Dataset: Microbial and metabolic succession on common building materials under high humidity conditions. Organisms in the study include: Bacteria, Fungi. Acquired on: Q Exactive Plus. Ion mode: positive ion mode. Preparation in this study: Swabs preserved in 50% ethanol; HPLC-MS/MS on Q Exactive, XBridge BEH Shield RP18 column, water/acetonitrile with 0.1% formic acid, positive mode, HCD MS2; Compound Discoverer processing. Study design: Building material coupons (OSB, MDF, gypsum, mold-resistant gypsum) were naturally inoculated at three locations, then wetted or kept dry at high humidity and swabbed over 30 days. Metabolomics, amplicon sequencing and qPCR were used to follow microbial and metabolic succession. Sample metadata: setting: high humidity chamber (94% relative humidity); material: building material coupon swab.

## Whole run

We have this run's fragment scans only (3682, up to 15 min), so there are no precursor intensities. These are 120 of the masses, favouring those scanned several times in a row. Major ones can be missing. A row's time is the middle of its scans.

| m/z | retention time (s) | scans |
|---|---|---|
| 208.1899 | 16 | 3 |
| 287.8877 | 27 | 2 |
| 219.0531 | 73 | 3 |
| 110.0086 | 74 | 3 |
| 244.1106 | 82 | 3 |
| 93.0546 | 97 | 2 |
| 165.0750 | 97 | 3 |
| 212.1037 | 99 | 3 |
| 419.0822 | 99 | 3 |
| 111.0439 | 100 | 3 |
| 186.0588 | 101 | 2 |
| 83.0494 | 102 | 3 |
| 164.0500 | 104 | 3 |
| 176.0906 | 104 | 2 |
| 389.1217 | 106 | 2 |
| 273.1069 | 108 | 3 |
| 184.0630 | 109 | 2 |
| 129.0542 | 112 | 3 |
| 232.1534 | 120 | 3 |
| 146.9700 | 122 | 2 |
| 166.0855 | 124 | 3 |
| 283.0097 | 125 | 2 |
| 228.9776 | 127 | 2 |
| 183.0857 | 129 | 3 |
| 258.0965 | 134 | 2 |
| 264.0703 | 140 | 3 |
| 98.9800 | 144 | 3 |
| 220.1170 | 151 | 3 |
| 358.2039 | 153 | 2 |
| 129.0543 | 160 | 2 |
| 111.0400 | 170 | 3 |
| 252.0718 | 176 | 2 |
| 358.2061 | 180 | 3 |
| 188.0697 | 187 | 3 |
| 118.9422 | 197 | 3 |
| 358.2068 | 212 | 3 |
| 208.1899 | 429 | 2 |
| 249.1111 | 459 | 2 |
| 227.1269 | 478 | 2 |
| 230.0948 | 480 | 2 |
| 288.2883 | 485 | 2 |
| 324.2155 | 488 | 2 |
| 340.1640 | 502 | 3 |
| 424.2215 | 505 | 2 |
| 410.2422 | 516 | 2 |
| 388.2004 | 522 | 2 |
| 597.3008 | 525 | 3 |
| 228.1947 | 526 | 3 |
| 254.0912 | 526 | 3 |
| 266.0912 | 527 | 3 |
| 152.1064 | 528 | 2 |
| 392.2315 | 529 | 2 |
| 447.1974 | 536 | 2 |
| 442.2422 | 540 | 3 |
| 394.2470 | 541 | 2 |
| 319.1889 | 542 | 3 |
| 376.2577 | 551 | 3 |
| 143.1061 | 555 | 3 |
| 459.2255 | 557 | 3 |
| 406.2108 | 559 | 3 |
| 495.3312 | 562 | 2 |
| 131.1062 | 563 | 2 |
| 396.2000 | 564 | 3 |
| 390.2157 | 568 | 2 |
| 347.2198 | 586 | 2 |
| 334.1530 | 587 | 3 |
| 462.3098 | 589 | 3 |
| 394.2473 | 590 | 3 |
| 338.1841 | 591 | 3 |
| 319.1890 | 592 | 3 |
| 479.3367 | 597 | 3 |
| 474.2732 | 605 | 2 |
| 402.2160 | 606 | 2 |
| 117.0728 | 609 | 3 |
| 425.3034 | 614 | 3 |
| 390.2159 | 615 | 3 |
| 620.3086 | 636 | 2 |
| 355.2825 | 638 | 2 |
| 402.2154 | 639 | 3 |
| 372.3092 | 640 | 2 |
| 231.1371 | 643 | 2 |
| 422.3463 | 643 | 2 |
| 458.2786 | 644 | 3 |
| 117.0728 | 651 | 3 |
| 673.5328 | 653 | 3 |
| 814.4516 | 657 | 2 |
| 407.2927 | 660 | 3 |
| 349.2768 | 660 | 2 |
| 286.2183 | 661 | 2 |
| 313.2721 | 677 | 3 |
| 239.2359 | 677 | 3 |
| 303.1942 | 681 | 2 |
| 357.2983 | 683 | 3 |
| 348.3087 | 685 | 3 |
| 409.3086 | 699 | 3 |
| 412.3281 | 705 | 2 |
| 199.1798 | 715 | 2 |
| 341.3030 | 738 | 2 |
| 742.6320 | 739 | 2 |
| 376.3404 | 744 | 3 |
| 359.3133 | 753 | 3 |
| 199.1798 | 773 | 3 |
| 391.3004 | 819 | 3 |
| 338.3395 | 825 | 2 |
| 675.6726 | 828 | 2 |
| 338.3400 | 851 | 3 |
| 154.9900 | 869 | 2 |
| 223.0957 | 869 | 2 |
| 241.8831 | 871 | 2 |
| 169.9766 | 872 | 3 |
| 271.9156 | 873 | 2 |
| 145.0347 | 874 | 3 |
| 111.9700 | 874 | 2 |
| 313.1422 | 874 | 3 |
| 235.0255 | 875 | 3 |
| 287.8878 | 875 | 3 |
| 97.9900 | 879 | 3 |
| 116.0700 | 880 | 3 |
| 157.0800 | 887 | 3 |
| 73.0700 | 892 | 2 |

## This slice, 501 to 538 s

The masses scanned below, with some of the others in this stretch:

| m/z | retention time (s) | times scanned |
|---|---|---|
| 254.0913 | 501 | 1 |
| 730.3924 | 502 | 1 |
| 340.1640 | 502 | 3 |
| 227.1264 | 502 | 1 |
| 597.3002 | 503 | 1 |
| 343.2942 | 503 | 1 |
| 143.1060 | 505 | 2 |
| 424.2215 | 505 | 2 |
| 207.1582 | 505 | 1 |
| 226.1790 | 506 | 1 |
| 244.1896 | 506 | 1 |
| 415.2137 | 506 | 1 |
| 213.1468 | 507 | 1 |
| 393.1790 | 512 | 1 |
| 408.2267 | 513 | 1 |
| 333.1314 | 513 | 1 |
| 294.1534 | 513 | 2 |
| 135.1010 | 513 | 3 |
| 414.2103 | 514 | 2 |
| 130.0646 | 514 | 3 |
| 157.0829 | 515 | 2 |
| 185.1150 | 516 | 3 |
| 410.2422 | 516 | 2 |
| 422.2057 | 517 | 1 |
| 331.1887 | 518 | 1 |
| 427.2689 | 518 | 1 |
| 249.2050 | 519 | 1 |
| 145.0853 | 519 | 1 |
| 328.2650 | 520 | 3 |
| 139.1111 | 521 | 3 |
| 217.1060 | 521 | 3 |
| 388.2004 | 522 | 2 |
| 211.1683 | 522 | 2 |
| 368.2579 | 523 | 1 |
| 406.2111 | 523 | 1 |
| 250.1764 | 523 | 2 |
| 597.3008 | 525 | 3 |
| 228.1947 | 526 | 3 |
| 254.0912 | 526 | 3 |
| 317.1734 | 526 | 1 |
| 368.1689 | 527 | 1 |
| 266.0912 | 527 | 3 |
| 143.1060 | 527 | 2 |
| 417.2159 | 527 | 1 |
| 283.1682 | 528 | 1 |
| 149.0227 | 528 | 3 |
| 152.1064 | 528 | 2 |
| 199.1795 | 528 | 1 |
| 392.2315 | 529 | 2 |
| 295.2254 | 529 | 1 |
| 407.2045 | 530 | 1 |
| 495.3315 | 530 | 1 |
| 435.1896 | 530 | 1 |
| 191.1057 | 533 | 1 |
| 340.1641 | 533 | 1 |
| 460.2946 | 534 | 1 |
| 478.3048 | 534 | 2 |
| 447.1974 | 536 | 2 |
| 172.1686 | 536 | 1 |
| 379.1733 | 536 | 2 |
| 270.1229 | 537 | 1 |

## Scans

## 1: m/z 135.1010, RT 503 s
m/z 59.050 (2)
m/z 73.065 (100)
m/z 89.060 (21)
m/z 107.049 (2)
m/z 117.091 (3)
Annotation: Mass differences fit C2H6O to 89.060. Peaks explained: 89.060 C4H9O2+, 73.065 C4H9O+. [M+H]+ of C6H14O3, probably 2-(2-Ethoxyethoxy)ethanol, CCOCCOCCO. Class: Organooxygen compounds.
Chance of each structure for C6H14O3 [M+H]+:
2-(2-Ethoxyethoxy)ethanol, CCOCCOCCO: 0.80
other: 0.20

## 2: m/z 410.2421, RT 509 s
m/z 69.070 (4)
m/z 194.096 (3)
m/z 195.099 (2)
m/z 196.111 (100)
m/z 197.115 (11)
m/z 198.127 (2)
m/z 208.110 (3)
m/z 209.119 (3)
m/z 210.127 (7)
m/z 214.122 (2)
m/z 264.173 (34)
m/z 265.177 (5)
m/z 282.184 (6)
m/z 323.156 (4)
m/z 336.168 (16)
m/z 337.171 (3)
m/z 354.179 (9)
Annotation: Fragment formulas: 210.127 C15H16N+, 196.111 C14H14N+. C24H32N3O3+; most likely C24H31N3O3 as [M+H]+. No structure assigned. Class: Carboxylic acids and derivatives.

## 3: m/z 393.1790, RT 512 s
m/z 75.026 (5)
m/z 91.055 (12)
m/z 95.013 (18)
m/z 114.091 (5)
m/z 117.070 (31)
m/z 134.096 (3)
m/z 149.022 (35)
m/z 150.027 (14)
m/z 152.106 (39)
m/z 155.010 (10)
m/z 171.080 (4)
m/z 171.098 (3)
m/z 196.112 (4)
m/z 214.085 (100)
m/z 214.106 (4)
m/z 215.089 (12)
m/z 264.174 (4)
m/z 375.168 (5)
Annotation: Assigned ions: 214.085 C13H12NO2+, 152.106 C9H14NO+, 149.022 C8H5O3+, 117.070 C9H9+, 95.013 C5H3O2+, 91.055 C7H7+. C23H25N2O4+; most likely C23H24N2O4 as [M+H]+. No structure assigned. Class: Carboxylic acids and derivatives.
Chance of each structure for C23H24N2O4 [M+H]+:
O=C(NC(Cc1ccccc1)C(=O)NC(CO)Cc1ccccc1)c1ccco1 (in silico): 0.20
other: 0.80

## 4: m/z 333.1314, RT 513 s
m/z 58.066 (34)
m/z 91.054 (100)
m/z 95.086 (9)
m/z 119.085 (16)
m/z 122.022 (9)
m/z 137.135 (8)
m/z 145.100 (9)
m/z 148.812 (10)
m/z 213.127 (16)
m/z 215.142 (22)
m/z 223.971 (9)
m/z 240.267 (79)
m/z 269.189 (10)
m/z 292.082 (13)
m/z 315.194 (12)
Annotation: Tentative composition C18H21O6+. This scan alone may not settle the call.

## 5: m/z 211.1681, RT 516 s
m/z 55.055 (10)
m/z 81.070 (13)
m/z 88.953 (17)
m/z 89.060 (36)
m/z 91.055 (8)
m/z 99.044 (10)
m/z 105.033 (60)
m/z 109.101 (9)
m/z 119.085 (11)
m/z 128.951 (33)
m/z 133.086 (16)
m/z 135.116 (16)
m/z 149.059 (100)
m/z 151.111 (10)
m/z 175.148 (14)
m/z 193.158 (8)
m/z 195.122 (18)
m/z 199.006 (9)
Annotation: Mass differences fit 2 H2O to 175.148. C13H23O2+; most likely C13H22O2 as [M+H]+. No structure assigned. Much of the strong signal is not assigned to this ion.

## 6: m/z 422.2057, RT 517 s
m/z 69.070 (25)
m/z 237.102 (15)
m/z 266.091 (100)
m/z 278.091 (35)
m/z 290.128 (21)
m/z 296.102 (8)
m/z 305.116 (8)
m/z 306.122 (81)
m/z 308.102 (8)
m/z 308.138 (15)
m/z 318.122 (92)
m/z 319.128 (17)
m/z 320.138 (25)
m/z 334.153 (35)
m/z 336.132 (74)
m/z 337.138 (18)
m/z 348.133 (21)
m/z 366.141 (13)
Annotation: Fragments: 318.122 C19H16N3O2+, 266.091 C15H12N3O2+. C24H28N3O4+; most likely C24H27N3O4 as [M+H]+. No structure assigned. Class: Indoles and derivatives.

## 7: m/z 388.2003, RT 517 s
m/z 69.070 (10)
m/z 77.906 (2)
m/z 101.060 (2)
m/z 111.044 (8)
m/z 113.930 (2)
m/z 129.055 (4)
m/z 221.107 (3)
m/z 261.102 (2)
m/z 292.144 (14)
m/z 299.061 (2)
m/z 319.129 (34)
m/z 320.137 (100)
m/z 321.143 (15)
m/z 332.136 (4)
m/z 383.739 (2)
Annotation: Low-mass fragments fit 111.044 C6H7O2+, 69.070 C5H9+.

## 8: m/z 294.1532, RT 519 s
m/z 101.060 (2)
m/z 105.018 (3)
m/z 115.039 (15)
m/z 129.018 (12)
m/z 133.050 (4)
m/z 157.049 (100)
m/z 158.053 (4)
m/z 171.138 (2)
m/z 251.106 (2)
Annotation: Fragments: 157.049 C7H9O4+, 129.018 C5H5O4+, 115.039 C5H7O3+. [M+NH4]+ of C12H20O7, probably Triethyl citrate, CCOC(=O)CC(O)(CC(=O)OCC)C(=O)OCC. Class: Carboxylic acids and derivatives.
Chance of each structure for C12H20O7 [M+NH4]+:
Triethyl citrate, CCOC(=O)CC(O)(CC(=O)OCC)C(=O)OCC: 0.88
other: 0.12

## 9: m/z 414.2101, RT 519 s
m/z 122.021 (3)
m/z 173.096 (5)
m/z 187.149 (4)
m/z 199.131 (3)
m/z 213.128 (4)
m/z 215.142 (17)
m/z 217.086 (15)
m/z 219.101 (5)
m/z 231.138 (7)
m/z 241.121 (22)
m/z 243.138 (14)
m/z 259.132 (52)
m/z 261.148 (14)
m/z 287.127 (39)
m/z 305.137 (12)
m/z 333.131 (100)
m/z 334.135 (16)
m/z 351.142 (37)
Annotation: Assigned product ions: 287.127 C17H19O4+, 215.142 C15H19O+. C20H32NO8+; most likely C20H28O8 as [M+NH4]+. No structure assigned.

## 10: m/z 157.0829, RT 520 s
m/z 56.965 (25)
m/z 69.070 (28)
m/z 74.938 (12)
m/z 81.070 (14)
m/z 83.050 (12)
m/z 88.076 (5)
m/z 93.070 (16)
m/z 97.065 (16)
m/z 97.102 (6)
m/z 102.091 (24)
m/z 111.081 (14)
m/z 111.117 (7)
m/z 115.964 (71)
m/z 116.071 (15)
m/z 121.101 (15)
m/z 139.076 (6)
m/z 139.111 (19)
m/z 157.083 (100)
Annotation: Ion formula C6H14NaO3+; adduct and structure open. This ion alone may not settle the call. Much of the strong signal is not assigned to this ion.

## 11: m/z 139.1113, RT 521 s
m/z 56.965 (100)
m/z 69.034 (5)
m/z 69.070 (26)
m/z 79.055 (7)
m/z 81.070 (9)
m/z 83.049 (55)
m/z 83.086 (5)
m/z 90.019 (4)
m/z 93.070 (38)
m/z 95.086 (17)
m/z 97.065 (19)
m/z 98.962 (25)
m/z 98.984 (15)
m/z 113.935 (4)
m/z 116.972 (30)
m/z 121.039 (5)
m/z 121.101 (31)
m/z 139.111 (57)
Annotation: Mass differences fit H2O to 121.101, C3H6 to 97.065, C2H6O to 93.070, C4H8 to 83.049. Fragments: 121.101 C9H13+, 97.065 C6H9O+, 95.086 C7H11+, 93.070 C7H9+, 83.049 C5H7O+, 69.070 C5H9+. Ion formula C9H15O+; adduct and structure open.

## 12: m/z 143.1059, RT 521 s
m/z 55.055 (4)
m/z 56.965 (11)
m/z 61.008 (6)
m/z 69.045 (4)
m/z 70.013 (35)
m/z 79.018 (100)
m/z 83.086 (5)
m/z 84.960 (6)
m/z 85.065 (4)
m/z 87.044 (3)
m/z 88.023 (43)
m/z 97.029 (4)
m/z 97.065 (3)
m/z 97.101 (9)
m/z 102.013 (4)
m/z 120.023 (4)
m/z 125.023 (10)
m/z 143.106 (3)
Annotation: Fragment formulas: 97.101 C7H13+, 83.086 C6H11+. C8H15O2+; most likely C8H14O2 as [M+H]+. No structure assigned. Much of the strong signal is not assigned to this ion.

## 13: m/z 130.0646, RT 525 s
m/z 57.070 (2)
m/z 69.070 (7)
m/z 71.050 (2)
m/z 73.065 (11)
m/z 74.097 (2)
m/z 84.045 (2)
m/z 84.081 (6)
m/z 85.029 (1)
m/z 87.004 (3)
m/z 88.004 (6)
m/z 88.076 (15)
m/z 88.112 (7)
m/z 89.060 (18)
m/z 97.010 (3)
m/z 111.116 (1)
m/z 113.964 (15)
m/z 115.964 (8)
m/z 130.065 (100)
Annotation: Tentative composition C9H8N+. The call may need more than this one scan.

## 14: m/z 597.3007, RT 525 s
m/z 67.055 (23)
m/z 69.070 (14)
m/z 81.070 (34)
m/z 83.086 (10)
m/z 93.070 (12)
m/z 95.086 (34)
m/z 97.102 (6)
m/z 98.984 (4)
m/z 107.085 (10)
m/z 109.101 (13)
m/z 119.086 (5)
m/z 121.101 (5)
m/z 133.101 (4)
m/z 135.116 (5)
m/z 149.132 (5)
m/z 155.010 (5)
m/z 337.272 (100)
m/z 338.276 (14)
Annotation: Fragment formulas: 95.086 C7H11+, 81.070 C6H9+, 67.055 C5H7+. Ion formula C27H50O12P+; adduct and structure open. Class: Glycerophospholipids.

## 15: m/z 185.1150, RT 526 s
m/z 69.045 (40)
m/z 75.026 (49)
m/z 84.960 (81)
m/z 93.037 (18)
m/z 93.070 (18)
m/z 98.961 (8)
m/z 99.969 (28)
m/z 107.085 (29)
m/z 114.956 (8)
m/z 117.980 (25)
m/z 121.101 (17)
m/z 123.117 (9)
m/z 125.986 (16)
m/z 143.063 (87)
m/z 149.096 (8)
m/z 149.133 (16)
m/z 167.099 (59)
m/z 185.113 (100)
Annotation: Low-mass fragments fit 107.085 C8H11+.

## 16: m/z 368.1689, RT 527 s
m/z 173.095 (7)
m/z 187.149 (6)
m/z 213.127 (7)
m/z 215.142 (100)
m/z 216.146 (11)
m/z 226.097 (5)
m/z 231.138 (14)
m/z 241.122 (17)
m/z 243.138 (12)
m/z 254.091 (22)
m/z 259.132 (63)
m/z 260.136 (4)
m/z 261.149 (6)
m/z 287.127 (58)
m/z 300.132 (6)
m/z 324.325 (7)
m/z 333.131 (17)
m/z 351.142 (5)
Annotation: Assigned ions: 287.127 C17H19O4+, 241.122 C16H17O2+, 215.142 C15H19O+. C18H26NO7+; most likely C18H22O7 as [M+NH4]+. No structure assigned.

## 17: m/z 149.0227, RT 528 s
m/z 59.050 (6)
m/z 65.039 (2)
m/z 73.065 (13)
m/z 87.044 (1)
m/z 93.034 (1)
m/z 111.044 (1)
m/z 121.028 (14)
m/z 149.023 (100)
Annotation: Mass differences fit CO to 121.028. Peaks explained: 121.028 C7H5O2+, 93.034 C6H5O+, 65.039 C5H5+. Ion formula C8H5O3+; adduct and structure open. May be an in-source fragment.

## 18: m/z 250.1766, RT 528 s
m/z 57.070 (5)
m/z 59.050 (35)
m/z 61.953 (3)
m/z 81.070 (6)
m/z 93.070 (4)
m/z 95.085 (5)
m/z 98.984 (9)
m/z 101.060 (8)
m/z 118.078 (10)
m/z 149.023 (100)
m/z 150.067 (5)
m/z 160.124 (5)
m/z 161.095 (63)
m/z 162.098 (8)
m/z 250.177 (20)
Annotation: Ion formula C13H25NNaO2+; adduct and structure open. This ion alone may not settle the call. Much of the strong signal is not assigned to this ion.

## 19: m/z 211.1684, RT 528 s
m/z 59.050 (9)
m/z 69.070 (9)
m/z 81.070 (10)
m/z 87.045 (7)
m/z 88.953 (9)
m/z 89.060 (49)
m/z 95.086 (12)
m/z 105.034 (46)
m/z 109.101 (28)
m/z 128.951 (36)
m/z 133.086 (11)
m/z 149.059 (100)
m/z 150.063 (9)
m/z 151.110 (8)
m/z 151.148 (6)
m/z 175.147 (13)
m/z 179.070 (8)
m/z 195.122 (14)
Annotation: Mass differences fit 2 H2O to 175.147. Assigned ions: 175.147 C13H19+, 109.101 C8H13+, 95.086 C7H11+. C13H23O2+; most likely C13H22O2 as [M+H]+. No structure assigned.

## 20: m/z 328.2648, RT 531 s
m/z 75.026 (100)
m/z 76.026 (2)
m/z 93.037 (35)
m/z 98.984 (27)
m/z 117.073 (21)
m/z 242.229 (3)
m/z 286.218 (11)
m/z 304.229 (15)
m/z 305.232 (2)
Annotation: Mass differences fit C3H6 to 286.218. Candidate ion formulas, none certain: C19H38NOS+, score 0.26.

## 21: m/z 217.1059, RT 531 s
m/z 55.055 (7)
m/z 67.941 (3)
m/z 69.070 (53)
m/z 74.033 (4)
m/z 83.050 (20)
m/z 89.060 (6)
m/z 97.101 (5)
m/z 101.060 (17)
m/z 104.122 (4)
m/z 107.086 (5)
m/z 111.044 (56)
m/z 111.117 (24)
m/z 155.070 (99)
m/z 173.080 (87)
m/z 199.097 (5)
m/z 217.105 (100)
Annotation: Candidate ion formulas, none certain: C10H17O5+, score 0.88. Top candidate: [M+H]+ of C10H16O5. Assuming C10H17O5+: assigned product ions: 173.080 C8H13O4+, 155.070 C8H11O3+, 111.044 C6H7O2+, 69.070 C5H9+.

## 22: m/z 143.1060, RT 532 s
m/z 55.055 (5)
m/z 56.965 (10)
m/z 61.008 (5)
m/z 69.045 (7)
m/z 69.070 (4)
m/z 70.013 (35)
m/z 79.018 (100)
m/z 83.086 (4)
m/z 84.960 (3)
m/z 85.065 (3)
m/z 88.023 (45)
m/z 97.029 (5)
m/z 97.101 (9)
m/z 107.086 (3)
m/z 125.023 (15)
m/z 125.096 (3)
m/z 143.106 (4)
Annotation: C8H15O2+; most likely C8H14O2 as [M+H]+. No structure assigned. Much of the strong signal is not assigned to this ion.

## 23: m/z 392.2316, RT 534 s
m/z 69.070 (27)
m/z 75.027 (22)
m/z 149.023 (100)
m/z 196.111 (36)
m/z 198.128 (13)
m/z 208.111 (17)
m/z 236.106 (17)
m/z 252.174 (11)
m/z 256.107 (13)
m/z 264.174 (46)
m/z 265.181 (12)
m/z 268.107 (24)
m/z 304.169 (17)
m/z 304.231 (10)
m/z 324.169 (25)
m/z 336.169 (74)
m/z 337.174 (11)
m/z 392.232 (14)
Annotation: C24H30N3O2+; most likely C24H29N3O2 as [M+H]+. No structure assigned. Class: Carboxylic acids and derivatives.
Chance of each structure for C24H29N3O2 [M+H]+:
Neoechinulin D, C=CC(C)(C)c1[nH]c2cc(CC=C(C)C)ccc2c1C=C1N=C(O)C(C)N=C1O: 0.07
isoechinulin A, C=CC(C)(C)c1[nH]c2ccc(CC=C(C)C)cc2c1C=C1NC(=O)C(C)NC1=O: 0.06
variecolorin G, C=CC(C)(C)c1[nH]c2c(CC=C(C)C)cccc2c1C=C1N=C(O)C(C)N=C1O: 0.03
other: 0.84

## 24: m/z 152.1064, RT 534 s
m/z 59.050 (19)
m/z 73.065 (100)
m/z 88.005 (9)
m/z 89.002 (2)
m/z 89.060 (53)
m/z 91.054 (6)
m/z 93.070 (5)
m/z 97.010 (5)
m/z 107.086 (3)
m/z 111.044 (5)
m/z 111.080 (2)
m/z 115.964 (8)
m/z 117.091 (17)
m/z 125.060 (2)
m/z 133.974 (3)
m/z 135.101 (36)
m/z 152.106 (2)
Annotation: Peaks explained: 91.054 C7H7+, 73.065 C4H9O+, 59.050 C3H7O+. Ion formula C9H14NO+; adduct and structure open.

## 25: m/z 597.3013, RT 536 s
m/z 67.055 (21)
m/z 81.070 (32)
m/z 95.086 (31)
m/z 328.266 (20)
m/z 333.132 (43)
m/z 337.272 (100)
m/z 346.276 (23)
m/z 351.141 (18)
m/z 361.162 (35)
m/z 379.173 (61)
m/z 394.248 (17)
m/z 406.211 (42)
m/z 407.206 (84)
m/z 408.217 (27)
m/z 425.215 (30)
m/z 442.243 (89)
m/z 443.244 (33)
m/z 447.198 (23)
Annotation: Assigned ions: 447.198 C17H36O11P+, 379.173 C13H32O10P+, 361.162 C13H30O9P+, 333.132 C11H26O9P+, 95.086 C7H11+, 81.070 C6H9+. Tentative composition C27H50O12P+.

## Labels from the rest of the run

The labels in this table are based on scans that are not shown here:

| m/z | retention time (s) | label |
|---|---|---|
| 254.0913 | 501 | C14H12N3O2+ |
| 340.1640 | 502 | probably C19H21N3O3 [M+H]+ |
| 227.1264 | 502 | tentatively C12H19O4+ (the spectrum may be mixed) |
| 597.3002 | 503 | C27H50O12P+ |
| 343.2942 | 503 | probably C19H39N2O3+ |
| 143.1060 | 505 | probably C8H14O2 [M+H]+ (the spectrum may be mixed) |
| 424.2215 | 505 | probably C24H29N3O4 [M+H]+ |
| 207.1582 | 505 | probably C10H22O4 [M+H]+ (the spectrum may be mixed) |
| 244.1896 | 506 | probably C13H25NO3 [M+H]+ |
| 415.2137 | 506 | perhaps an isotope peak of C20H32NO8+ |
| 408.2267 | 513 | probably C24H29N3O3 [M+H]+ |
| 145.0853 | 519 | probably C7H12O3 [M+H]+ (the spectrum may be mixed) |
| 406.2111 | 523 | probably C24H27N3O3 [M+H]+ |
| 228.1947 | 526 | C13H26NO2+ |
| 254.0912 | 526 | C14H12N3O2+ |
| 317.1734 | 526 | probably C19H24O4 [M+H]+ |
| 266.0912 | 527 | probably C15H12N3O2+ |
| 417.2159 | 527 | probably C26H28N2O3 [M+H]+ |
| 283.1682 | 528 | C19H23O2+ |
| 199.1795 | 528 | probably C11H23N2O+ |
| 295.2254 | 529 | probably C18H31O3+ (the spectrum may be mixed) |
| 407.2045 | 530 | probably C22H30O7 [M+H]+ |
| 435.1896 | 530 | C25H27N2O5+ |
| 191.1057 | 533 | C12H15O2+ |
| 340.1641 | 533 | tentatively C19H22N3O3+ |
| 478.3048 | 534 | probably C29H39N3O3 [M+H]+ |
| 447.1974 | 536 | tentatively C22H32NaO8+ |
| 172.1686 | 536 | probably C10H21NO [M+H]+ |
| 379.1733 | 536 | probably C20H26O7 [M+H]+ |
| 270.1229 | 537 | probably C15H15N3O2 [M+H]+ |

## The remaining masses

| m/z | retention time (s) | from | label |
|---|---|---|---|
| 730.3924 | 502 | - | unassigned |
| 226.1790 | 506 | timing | probably [M+H-H2O]+ of the molecule that gives 244.1896 (C13H25NO3) |
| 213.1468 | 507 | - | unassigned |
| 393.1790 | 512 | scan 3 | probably C23H24N2O4 [M+H]+ |
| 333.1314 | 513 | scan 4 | tentatively C18H21O6+ |
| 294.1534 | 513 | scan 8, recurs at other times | likely Triethyl citrate, C12H20O7 [M+NH4]+, usually a lab contaminant (perhaps background, or a peak's tail) |
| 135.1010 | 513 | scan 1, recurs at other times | likely 2-(2-Ethoxyethoxy)ethanol, C6H14O3 [M+H]+, usually a lab contaminant (perhaps background, or a peak's tail) |
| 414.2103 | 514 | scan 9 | probably C20H28O8 [M+NH4]+ |
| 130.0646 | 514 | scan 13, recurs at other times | tentatively C9H8N+ (perhaps background, or a peak's tail) |
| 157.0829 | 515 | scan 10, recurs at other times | probably C6H14NaO3+ (the spectrum may be mixed) (perhaps background, or a peak's tail) |
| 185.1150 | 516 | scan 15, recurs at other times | unassigned (perhaps background, or a peak's tail) |
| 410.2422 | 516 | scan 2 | probably C24H31N3O3 [M+H]+ |
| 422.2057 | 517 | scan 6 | probably C24H27N3O4 [M+H]+ |
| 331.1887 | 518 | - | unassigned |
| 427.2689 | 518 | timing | probably [M+NH4]+ of the molecule that gives 410.2422 (C24H31N3O3) |
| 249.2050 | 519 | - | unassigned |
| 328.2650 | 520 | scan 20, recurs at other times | unassigned (perhaps background, or a peak's tail) |
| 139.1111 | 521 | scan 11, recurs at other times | C9H15O+ (perhaps background, or a peak's tail) |
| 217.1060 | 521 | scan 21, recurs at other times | unassigned (perhaps background, or a peak's tail) |
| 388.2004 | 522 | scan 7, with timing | probably [M+H-H2O]+ of the molecule that gives 406.2111 (C24H27N3O3) |
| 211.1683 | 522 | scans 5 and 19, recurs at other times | probably C13H22O2 [M+H]+ (the spectrum may be mixed) (perhaps background, or a peak's tail) |
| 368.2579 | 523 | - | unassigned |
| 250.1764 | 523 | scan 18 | probably C13H25NNaO2+ (the spectrum may be mixed) |
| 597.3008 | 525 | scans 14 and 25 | C27H50O12P+ |
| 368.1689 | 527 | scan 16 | probably C18H22O7 [M+NH4]+ |
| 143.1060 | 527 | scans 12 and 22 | probably C8H14O2 [M+H]+ (the spectrum may be mixed) |
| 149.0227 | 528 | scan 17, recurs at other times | probably C8H5O3+ (perhaps background, or a peak's tail) |
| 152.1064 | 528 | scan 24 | C9H14NO+ |
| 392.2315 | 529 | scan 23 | probably C24H29N3O2 [M+H]+ |
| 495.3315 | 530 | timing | probably [M+NH4]+ of the molecule that gives 478.3048 (C29H39N3O3) |
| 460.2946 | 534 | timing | probably [M+H-H2O]+ of the molecule that gives 478.3048 (C29H39N3O3) |

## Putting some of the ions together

- At 506 s, 2 masses probably come from one molecule, C13H25NO3: 244.1896 [M+H]+ and 226.1790 [M+H-H2O]+.
- At 516 s, 2 masses probably come from one molecule, C24H31N3O3: 410.2422 [M+H]+ and 427.2689 [M+NH4]+.
- At 523 s, 2 masses probably come from one molecule, C24H27N3O3: 406.2111 [M+H]+ and 388.2004 [M+H-H2O]+.
- At 534 s, 3 masses probably come from one molecule, C29H39N3O3: 478.3048 [M+H]+, 495.3315 [M+NH4]+ and 460.2946 [M+H-H2O]+.